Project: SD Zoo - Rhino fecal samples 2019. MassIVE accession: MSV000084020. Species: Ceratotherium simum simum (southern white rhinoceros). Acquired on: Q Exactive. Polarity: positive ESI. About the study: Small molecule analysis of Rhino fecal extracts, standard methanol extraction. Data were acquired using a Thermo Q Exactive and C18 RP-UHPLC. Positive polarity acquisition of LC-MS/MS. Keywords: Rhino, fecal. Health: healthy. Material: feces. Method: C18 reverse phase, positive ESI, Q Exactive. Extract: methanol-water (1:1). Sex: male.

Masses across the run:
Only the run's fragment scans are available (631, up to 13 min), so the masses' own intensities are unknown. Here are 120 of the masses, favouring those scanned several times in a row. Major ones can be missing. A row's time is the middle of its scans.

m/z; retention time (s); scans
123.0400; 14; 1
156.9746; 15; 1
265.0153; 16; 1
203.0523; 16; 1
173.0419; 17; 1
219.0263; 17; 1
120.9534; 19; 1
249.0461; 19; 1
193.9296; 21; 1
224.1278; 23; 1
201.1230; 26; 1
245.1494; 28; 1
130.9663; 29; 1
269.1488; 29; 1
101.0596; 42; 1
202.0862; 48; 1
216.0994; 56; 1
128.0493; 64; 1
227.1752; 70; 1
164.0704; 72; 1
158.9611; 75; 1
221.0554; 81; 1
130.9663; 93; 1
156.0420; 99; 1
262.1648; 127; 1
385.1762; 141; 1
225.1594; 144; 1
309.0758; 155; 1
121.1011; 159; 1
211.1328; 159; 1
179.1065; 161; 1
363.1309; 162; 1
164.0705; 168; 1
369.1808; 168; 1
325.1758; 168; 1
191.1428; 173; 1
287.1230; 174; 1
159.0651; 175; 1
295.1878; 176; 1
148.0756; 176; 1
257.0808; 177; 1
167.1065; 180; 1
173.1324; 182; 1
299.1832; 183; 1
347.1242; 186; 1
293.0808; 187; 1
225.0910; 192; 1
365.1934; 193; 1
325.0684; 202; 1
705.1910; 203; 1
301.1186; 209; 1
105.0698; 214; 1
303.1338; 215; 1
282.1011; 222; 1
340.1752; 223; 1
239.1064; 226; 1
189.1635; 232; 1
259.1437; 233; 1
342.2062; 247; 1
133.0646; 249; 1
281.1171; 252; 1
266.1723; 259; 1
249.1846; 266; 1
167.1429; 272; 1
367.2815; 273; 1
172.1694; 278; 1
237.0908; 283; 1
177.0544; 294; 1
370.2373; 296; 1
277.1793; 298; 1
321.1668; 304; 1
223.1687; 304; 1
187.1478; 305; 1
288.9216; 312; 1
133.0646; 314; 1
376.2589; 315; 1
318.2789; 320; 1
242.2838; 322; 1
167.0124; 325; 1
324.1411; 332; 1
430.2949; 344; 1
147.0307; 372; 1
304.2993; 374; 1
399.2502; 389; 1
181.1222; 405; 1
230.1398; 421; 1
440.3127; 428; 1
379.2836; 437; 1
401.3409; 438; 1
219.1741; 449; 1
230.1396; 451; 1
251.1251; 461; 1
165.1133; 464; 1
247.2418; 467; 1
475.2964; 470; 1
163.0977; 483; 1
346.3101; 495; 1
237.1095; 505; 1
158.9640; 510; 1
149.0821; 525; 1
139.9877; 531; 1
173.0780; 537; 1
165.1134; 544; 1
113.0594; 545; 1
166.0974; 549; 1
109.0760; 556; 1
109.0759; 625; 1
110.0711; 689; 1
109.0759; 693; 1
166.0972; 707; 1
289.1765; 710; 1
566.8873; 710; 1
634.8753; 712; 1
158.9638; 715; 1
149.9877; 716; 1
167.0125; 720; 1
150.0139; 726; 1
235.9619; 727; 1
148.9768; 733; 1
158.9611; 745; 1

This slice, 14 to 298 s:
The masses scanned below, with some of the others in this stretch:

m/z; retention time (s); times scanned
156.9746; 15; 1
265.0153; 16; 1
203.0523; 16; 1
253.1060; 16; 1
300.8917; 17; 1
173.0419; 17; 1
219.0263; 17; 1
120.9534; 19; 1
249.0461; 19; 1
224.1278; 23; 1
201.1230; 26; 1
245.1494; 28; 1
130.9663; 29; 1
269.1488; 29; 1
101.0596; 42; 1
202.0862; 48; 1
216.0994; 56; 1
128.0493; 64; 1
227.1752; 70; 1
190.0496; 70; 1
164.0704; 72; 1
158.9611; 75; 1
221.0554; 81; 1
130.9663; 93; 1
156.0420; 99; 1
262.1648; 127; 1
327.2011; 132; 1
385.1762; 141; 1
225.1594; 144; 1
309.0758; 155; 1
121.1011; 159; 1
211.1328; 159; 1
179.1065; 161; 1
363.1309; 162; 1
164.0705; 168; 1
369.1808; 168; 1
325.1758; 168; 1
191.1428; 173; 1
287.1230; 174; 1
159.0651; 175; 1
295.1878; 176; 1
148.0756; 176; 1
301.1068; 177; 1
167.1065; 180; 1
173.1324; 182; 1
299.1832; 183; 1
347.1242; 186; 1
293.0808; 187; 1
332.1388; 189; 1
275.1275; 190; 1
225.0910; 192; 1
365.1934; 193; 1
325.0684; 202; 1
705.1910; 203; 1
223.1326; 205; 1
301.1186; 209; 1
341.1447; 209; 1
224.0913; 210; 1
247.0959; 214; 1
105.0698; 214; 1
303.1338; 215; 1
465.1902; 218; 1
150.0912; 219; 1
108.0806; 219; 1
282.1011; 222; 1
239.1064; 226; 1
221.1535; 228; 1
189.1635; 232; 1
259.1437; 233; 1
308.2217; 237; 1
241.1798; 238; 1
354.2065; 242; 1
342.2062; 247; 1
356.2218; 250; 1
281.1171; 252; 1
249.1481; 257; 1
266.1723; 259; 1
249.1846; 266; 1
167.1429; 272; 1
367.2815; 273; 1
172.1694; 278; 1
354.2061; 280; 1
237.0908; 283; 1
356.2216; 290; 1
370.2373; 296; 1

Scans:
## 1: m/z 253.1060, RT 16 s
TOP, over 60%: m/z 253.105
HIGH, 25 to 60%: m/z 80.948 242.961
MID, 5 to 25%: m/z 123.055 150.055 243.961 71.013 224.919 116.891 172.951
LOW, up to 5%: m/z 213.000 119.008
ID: By mass alone: 123.055 C6H7N2O+, 71.013 C3H3O2+. Formula: undetermined. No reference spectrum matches.

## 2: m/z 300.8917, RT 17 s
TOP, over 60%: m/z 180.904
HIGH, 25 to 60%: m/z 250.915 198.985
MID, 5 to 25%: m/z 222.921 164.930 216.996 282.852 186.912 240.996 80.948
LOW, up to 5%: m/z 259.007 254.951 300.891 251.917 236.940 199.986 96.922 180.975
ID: Likely inorganic or metal-containing ion.

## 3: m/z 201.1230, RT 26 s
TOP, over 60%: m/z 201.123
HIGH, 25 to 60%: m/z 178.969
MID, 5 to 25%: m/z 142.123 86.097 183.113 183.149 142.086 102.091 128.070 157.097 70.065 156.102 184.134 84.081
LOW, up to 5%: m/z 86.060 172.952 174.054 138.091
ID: Best ion formula, uncertain: C9H17N2O3+.
Annotated peaks:
  70.065 C4H8N+
  84.081 C5H10N+
  86.060 C4H8NO+
  86.097 C5H12N+
  102.091 C5H12NO+ (loss of C4H5NO2)
  128.070 C6H10NO2+ (loss of C3H7NO)
  138.091 C8H12NO+ (loss of CH5NO2)
  142.086 C7H12NO2+ (loss of C2H5NO)
  142.123 C8H16NO+ (loss of CHNO2)
  156.102 C8H14NO2+ (loss of CH3NO)
  157.097 C7H13N2O2+ (loss of C2H4O)
  183.113 C9H15N2O2+ (loss of H2O)
  201.123 C9H17N2O3+ (precursor)

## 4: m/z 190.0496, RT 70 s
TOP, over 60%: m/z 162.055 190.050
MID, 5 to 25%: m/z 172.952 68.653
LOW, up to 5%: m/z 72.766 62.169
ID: Likely formula C10H7NO3 ([M+H]+, ion C10H8NO3+). A better scan would help confirm this.
Structure candidates for C10H7NO3 [M+H]+, most likely first:
  Kynurenic acid, O=C(O)c1cc(=O)c2ccccc2[nH]1, p=0.44
  (8-hydroxyquinolin-2-yl) formate, O=COc1ccc2cccc(O)c2n1, p=0.06
  4-acetyl-1,3-benzoxazole-2-carbaldehyde, CC(=O)c1cccc2oc(C=O)nc12, p=0.04
  other, p=0.46
Annotated peaks:
  162.055 C9H8NO2+ (loss of CO)
  190.050 C10H8NO3+ (precursor)

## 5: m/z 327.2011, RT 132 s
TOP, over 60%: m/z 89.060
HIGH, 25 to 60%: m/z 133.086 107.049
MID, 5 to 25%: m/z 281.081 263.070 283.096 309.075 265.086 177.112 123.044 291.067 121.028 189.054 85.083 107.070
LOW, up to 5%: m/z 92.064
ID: [M+H]+ of C14H30O8, probably heptaethylene glycol, OCCOCCOCCOCCOCCOCCOCCO. Likely class: Organooxygen compounds.
Structure candidates for C14H30O8 [M+H]+, most likely first:
  heptaethylene glycol, OCCOCCOCCOCCOCCOCCOCCO, p=0.84
  other, p=0.16
Annotated peaks:
  89.060 C4H9O2+ (*CCOCCO)
  107.049 C7H7O+
  107.070 C4H11O3+ (*OCCOCCO)
  121.028 C7H5O2+
  123.044 C7H7O2+
  133.086 C6H13O3+ (*CCOCCOCCO)
  177.112 C8H17O4+ (*CCOCCOCCOCCO)

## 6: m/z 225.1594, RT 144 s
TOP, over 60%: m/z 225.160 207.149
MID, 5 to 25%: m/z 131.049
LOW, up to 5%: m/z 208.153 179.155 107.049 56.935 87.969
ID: Likely formula C12H20N2O2 ([M+H]+, ion C12H21N2O2+).
Structure candidates for C12H20N2O2 [M+H]+, most likely first:
  8-(1-methylimidazol-2-yl)octanoic acid, Cn1ccnc1CCCCCCCC(=O)O, p=0.15
  other, p=0.85
Annotated peaks:
  107.049 C7H7O+
  179.155 C11H19N2+ (loss of CH2O2)
  207.149 C12H19N2O+ (loss of H2O)
  225.160 C12H21N2O2+ (precursor)

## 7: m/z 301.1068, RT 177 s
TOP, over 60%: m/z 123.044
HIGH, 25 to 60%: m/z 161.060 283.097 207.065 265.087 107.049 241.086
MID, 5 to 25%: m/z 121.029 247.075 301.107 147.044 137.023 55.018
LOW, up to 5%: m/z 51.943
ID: Likely formula C17H16O5 ([M+H]+, ion C17H17O5+).
Annotated peaks:
  55.018 C3H3O+
  107.049 C7H7O+
  121.029 C7H5O2+
  123.044 C7H7O2+
  137.023 C7H5O3+
  147.044 C9H7O2+
  161.060 C10H9O2+
  207.065 C11H11O4+ (loss of C6H6O)
  241.086 C15H13O3+ (loss of C2H4O2)
  247.075 C17H11O2+ (loss of 3 H2O)
  265.087 C17H13O3+ (loss of 2 H2O)
  283.097 C17H15O4+ (loss of H2O)
  301.107 C17H17O5+ (precursor)

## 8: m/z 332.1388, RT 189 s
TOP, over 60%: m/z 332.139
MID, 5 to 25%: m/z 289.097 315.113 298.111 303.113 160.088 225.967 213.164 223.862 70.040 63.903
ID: Best ion formula, uncertain: C20H18N3O2+.
Annotated peaks:
  160.088 C11H12O+•
  289.097 C18H13N2O2+ (loss of C2H5N)
  298.111 C20H14N2O+•
  303.113 C19H15N2O2+ (loss of CH3N)
  315.113 C20H15N2O2+ (loss of NH3)
  332.139 C20H18N3O2+ (precursor)

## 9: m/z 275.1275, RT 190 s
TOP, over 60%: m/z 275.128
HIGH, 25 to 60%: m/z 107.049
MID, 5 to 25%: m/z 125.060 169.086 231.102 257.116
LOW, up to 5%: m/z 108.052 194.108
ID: Composition C16H19O4+; not identified further.
Annotated peaks:
  107.049 C7H7O+
  125.060 C7H9O2+
  169.086 C9H13O3+
  231.102 C14H15O3+ (loss of C2H4O)
  257.116 C16H17O3+ (loss of H2O)
  275.128 C16H19O4+ (precursor)

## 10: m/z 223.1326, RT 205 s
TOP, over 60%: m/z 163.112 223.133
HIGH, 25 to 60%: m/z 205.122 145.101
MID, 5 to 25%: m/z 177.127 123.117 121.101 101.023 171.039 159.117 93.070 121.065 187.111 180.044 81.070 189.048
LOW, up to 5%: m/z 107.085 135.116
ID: Composition C13H19O3+; not identified further.
Annotated peaks:
  81.070 C6H9+
  93.070 C7H9+
  101.023 C4H5O3+
  107.085 C8H11+
  121.065 C8H9O+
  121.101 C9H13+
  123.117 C9H15+
  135.116 C10H15+ (loss of C3H4O3)
  145.101 C11H13+ (loss of C2H6O3)
  159.117 C12H15+ (loss of CH2O2 + H2O)
  163.112 C11H15O+ (loss of C2H4O2)
  177.127 C12H17O+ (loss of CH2O2)
  187.111 C13H15O+ (loss of 2 H2O)
  205.122 C13H17O2+ (loss of H2O)
  223.133 C13H19O3+ (precursor)

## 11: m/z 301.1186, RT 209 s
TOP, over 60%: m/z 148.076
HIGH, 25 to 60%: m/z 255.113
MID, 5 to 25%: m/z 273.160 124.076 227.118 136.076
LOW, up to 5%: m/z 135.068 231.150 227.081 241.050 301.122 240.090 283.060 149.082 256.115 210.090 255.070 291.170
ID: Likely formula C16H16N2O4 ([M+H]+, ion C16H17N2O4+).
Annotated peaks:
  124.076 C7H10NO+
  136.076 C8H10NO+
  148.076 C9H10NO+
  227.118 C14H15N2O+ (loss of C2H2O3)
  255.113 C15H15N2O2+ (loss of CH2O2)
  301.122 C16H17N2O4+ (precursor)

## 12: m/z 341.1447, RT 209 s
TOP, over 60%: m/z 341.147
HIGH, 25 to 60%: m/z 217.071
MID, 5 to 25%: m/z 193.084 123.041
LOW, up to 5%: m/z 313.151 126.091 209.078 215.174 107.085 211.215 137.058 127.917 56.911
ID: By mass alone: 126.091 C7H12NO+, 107.085 C8H11+. Formula: undetermined. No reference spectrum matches.

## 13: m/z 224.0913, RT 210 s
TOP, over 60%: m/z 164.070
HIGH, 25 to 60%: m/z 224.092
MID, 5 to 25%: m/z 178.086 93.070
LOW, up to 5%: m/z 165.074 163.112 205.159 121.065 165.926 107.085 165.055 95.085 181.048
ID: Composition C11H14NO4+; not identified further.
Annotated peaks:
  93.070 C7H9+
  164.070 C9H10NO2+ (loss of C2H4O2)
  178.086 C10H12NO2+ (loss of CH2O2)
  224.092 C11H14NO4+ (precursor)

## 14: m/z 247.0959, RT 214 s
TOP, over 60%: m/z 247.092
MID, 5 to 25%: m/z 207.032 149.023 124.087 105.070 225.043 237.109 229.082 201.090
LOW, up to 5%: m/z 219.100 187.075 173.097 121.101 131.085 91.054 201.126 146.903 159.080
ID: Mass differences fit CO to 219.100, CH2O2 to 201.090, C2H4O2 to 187.075. By mass alone: 131.085 C10H11+, 124.087 C6H10N3+, 121.101 C9H13+, 105.070 C8H9+, 91.054 C7H7+. Often a marker: 91.054 (benzyl or tropylium); isomers are possible. Formula: undetermined. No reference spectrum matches.

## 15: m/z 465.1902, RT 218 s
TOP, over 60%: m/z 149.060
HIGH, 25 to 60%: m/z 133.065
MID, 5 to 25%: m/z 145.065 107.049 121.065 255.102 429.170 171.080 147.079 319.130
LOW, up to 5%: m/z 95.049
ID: Best ion formula, uncertain: C27H29O7+.
Annotated peaks:
  95.049 C6H7O+
  107.049 C7H7O+
  121.065 C8H9O+
  133.065 C9H9O+
  145.065 C10H9O+
  149.060 C9H9O2+
  171.080 C12H11O+
  255.102 C16H15O3+
  429.170 C27H25O5+ (loss of 2 H2O)

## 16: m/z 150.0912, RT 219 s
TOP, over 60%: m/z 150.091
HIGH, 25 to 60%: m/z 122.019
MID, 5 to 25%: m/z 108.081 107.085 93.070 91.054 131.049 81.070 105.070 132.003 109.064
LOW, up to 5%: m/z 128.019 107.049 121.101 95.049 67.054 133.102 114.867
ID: Likely formula C9H11NO ([M+H]+, ion C9H12NO+).
Structure candidates, most likely first:
  1-[4-[(E)-hydroxyiminomethyl]cyclohex-3-en-1-yl]ethanone, CC(=O)C1CC=C(C=NO)CC1 as [M+H-H2O]+, p=0.13
  4-methyl-1,3,3a,7a-tetrahydroindol-2-one, CC1=CC=CC2NC(=O)CC12 as [M+H]+, p=0.09
  6-methyl-1,3,3a,7a-tetrahydroindol-2-one, CC1=CC2NC(=O)CC2C=C1 as [M+H]+, p=0.08
  5-methyl-1,3,3a,7a-tetrahydroindol-2-one, CC1=CC2CC(=O)NC2C=C1 as [M+H]+, p=0.07
  other, p=0.63
Annotated peaks:
  67.054 C5H7+ (loss of C4H5NO)
  81.070 C6H9+ (loss of C3H3NO)
  91.054 C7H7+ (loss of C2H5NO)
  93.070 C7H9+ (loss of C2H3NO)
  95.049 C6H7O+ (loss of C3H5N)
  105.070 C8H9+ (loss of CH3NO)
  107.049 C7H7O+ (loss of C2H5N)
  107.085 C8H11+ (loss of HNCO)
  108.081 C7H10N+ (loss of C2H2O)
  109.064 C7H9O+ (loss of C2H3N)
  150.091 C9H12NO+ (precursor)

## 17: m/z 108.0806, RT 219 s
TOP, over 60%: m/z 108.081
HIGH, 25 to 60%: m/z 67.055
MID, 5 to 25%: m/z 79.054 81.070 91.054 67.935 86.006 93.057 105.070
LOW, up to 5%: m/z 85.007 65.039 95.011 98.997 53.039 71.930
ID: Composition C7H10N+; not identified further.
Annotated peaks:
  53.039 C4H5+ (loss of C3H5N)
  65.039 C5H5+ (loss of C2H5N)
  67.055 C5H7+ (loss of C2H3N)
  79.054 C6H7+ (loss of CH3N)
  81.070 C6H9+ (loss of HCN)
  91.054 C7H7+ (loss of NH3)
  93.057 C6H7N+•
  108.081 C7H10N+ (precursor)

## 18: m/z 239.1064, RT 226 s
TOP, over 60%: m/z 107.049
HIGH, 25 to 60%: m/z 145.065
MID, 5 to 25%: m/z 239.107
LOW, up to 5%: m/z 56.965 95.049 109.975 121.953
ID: Likely formula C16H14O2 ([M+H]+, ion C16H15O2+).
Annotated peaks:
  95.049 C6H7O+
  107.049 C7H7O+
  145.065 C10H9O+ (loss of C6H6O)
  239.107 C16H15O2+ (precursor)

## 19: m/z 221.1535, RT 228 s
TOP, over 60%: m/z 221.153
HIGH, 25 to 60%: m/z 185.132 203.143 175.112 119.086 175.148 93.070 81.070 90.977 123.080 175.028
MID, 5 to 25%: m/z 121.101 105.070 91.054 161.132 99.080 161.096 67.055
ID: Composition C14H21O2+; not identified further.
Annotated peaks:
  67.055 C5H7+
  81.070 C6H9+
  91.054 C7H7+
  93.070 C7H9+
  99.080 C6H11O+
  105.070 C8H9+
  119.086 C9H11+
  121.101 C9H13+
  123.080 C8H11O+ (loss of C6H10O)
  161.096 C11H13O+ (loss of C3H8O)
  161.132 C12H17+ (loss of C2H4O2)
  175.112 C12H15O+ (loss of C2H6O)
  175.148 C13H19+ (loss of CH2O2)
  185.132 C14H17+ (loss of 2 H2O)
  203.143 C14H19O+ (loss of H2O)
  221.153 C14H21O2+ (precursor)

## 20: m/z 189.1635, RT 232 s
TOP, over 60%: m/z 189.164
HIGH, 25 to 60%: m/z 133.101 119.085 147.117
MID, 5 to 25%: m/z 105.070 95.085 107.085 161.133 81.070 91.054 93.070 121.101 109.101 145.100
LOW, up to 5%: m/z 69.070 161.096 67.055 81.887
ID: Composition C14H21+; not identified further.
Annotated peaks:
  67.055 C5H7+
  69.070 C5H9+
  81.070 C6H9+
  91.054 C7H7+ (loss of C7H14)
  93.070 C7H9+ (loss of C7H12)
  95.085 C7H11+ (loss of C7H10)
  105.070 C8H9+ (loss of C6H12)
  107.085 C8H11+ (loss of C6H10)
  109.101 C8H13+ (loss of C6H8)
  119.085 C9H11+ (loss of C5H10)
  121.101 C9H13+ (loss of C5H8)
  133.101 C10H13+ (loss of C4H8)
  145.100 C11H13+ (loss of C3H8)
  147.117 C11H15+ (loss of C3H6)
  161.133 C12H17+ (loss of C2H4)
  189.164 C14H21+ (precursor)

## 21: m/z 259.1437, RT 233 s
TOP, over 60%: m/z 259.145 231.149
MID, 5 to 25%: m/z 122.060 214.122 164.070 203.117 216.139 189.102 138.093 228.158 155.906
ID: Composition C15H19N2O2+; not identified further.
Annotated peaks:
  122.060 C7H8NO+
  164.070 C9H10NO2+ (loss of C6H9N)
  189.102 C11H13N2O+ (loss of C4H6O)
  214.122 C14H16NO+ (loss of CH3NO)
  216.139 C14H18NO+ (loss of HNCO)
  231.149 C14H19N2O+ (loss of CO)
  259.145 C15H19N2O2+ (precursor)

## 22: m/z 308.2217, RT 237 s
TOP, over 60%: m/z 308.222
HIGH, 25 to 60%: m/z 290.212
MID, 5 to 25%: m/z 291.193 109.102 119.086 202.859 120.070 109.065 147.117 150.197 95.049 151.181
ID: Composition C18H30NO3+; not identified further.
Structure candidates for C18H29NO3 [M+H]+, most likely first:
  CC12CCC(O)CC1=CC(O)C1C2NCC2(C)C(O)CCC12, p=0.20
  O=C(O)CC1(CN2CC3(CCCCC3)CC2=O)CCCCC1, p=0.07
  other, p=0.73
Annotated peaks:
  95.049 C6H7O+
  109.065 C7H9O+
  109.102 C8H13+
  119.086 C9H11+
  147.117 C11H15+
  290.212 C18H28NO2+ (loss of H2O)
  308.222 C18H30NO3+ (precursor)

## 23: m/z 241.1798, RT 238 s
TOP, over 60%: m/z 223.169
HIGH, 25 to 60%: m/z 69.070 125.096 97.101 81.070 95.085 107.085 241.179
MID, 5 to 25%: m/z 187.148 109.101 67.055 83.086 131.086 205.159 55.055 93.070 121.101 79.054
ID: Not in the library, but it fragments like FA 18:2;O offset by -56.0626 = -C4H8. So [M+H]+ of C14H24O3. The link is tentative.
Annotated peaks:
  55.055 C4H7+
  67.055 C5H7+
  69.070 C5H9+
  79.054 C6H7+
  81.070 C6H9+
  83.086 C6H11+
  93.070 C7H9+
  95.085 C7H11+
  97.101 C7H13+
  107.085 C8H11+
  109.101 C8H13+
  121.101 C9H13+
  125.096 C8H13O+
  131.086 C10H11+
  187.148 C14H19+ (loss of 3 H2O)
  205.159 C14H21O+ (loss of 2 H2O)
  223.169 C14H23O2+ (loss of H2O)
  241.179 C14H25O3+ (precursor)

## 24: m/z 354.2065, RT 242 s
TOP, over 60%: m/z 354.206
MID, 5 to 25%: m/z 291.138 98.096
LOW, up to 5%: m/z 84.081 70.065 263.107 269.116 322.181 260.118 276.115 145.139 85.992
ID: Composition C22H28NO3+; not identified further.
Annotated peaks:
  70.065 C4H8N+
  84.081 C5H10N+
  98.096 C6H12N+
  276.115 C19H16O2+•
  291.138 C20H19O2+
  322.181 C21H24NO2+ (loss of CH4O)
  354.206 C22H28NO3+ (precursor)

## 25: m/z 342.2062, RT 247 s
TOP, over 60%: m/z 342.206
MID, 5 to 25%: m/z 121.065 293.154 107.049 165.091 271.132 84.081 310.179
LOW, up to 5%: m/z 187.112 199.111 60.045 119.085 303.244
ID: Composition C21H28NO3+; not identified further.
Annotated peaks:
  60.045 C2H6NO+
  84.081 C5H10N+
  107.049 C7H7O+
  119.085 C9H11+
  121.065 C8H9O+
  165.091 C10H13O2+
  187.112 C13H15O+
  199.111 C14H15O+
  271.132 C17H19O3+ (loss of C4H9N)
  293.154 C20H21O2+
  310.179 C20H24NO2+ (loss of CH4O)
  342.206 C21H28NO3+ (precursor)

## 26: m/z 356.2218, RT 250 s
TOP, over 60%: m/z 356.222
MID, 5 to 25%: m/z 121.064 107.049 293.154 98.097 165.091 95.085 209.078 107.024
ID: Composition C22H30NO3+; not identified further.
Annotated peaks:
  95.085 C7H11+
  98.097 C6H12N+
  107.049 C7H7O+
  121.064 C8H9O+
  165.091 C10H13O2+
  293.154 C20H21O2+
  356.222 C22H30NO3+ (precursor)

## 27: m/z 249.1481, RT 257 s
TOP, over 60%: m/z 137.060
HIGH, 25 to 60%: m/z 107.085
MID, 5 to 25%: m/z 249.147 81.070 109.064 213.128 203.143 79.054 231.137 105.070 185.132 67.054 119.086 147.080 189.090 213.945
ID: Composition C15H21O3+; not identified further.
Annotated peaks:
  67.054 C5H7+
  79.054 C6H7+
  81.070 C6H9+
  105.070 C8H9+
  107.085 C8H11+
  109.064 C7H9O+
  119.086 C9H11+
  137.060 C8H9O2+
  147.080 C10H11O+
  185.132 C14H17+ (loss of CH2O2 + H2O)
  189.090 C12H13O2+ (loss of C3H8O)
  203.143 C14H19O+ (loss of CH2O2)
  213.128 C15H17O+ (loss of 2 H2O)
  231.137 C15H19O2+ (loss of H2O)
  249.147 C15H21O3+ (precursor)

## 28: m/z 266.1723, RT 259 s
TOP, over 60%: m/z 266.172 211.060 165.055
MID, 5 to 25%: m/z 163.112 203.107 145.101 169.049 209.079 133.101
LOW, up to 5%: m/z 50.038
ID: Formula: undetermined. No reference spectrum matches.

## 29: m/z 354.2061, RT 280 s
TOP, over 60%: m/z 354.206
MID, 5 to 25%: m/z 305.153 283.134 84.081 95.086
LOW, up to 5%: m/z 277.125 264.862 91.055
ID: Composition C22H28NO3+; not identified further.
Annotated peaks:
  84.081 C5H10N+
  95.086 C7H11+
  283.134 C18H19O3+ (loss of C4H9N)
  305.153 C21H21O2+
  354.206 C22H28NO3+ (precursor)

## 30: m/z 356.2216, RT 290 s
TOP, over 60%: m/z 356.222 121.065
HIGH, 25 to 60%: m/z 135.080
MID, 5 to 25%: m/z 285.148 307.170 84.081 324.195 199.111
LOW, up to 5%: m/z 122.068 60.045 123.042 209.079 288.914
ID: Composition C22H30NO3+; not identified further.
Annotated peaks:
  84.081 C5H10N+
  121.065 C8H9O+
  135.080 C9H11O+
  199.111 C14H15O+
  285.148 C18H21O3+ (loss of C4H9N)
  307.170 C21H23O2+
  324.195 C21H26NO2+ (loss of CH4O)
  356.222 C22H30NO3+ (precursor)

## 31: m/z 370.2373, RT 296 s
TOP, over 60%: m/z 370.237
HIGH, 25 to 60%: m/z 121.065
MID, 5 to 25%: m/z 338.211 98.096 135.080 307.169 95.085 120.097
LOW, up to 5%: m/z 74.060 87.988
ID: Likely formula C23H31NO3 ([M+H]+, ion C23H32NO3+).
Annotated peaks:
  74.060 C3H8NO+
  95.085 C7H11+
  98.096 C6H12N+
  121.065 C8H9O+
  135.080 C9H11O+
  307.169 C21H23O2+
  338.211 C22H28NO2+ (loss of CH4O)
  370.237 C23H32NO3+ (precursor)

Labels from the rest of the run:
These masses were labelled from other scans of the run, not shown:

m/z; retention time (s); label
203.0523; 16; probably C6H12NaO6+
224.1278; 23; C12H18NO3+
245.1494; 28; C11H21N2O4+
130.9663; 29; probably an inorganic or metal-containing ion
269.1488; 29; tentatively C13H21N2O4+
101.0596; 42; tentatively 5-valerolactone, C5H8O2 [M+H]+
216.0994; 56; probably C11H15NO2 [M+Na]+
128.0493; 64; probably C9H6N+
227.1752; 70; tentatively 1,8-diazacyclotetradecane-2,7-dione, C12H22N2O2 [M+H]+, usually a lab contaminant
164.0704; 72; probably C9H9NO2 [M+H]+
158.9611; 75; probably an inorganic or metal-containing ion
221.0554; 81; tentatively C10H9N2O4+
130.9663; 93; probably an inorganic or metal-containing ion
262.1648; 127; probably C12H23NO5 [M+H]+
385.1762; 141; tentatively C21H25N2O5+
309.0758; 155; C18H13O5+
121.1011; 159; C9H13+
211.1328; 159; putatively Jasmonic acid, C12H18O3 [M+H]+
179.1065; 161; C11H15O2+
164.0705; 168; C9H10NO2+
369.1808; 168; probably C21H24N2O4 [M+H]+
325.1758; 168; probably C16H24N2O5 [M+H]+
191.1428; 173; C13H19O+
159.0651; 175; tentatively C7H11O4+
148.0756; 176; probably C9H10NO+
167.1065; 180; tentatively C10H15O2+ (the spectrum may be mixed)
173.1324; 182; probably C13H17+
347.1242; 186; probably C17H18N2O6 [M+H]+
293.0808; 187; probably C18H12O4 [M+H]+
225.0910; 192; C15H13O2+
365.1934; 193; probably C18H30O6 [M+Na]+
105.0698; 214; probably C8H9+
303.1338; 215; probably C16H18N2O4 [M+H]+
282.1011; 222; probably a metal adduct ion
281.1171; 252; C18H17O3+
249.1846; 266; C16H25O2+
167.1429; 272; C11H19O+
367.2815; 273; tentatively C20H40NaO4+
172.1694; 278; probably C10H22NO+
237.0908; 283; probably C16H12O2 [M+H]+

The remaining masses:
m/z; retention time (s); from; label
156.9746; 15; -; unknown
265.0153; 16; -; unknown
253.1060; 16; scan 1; unknown
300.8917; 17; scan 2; probably an inorganic or metal-containing ion
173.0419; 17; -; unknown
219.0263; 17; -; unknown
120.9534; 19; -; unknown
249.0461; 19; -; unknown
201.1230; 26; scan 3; tentatively C9H17N2O3+
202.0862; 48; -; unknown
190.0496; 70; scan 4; probably C10H7NO3 [M+H]+
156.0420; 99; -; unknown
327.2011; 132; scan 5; likely heptaethylene glycol, C14H30O8 [M+H]+, usually a lab contaminant
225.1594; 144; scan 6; probably C12H20N2O2 [M+H]+
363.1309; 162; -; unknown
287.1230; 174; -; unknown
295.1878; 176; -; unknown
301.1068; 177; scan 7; probably C17H16O5 [M+H]+
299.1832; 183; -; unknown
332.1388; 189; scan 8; tentatively C20H18N3O2+
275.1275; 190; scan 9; C16H19O4+
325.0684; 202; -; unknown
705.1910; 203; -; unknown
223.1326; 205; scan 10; C13H19O3+
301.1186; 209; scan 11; probably C16H16N2O4 [M+H]+
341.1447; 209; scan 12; unknown
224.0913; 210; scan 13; C11H14NO4+
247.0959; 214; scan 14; unknown
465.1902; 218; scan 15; tentatively C27H29O7+
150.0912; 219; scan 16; probably C9H11NO [M+H]+
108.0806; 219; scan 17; C7H10N+
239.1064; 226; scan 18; probably C16H14O2 [M+H]+
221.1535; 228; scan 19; C14H21O2+
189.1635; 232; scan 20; C14H21+
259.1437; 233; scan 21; C15H19N2O2+
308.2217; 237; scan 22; C18H30NO3+
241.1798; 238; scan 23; probably C14H24O3 [M+H]+
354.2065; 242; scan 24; C22H28NO3+
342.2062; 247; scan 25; C21H28NO3+
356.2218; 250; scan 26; C22H30NO3+
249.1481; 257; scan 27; C15H21O3+
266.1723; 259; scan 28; unknown
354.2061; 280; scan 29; C22H28NO3+
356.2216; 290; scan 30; C22H30NO3+
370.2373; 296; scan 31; probably C23H31NO3 [M+H]+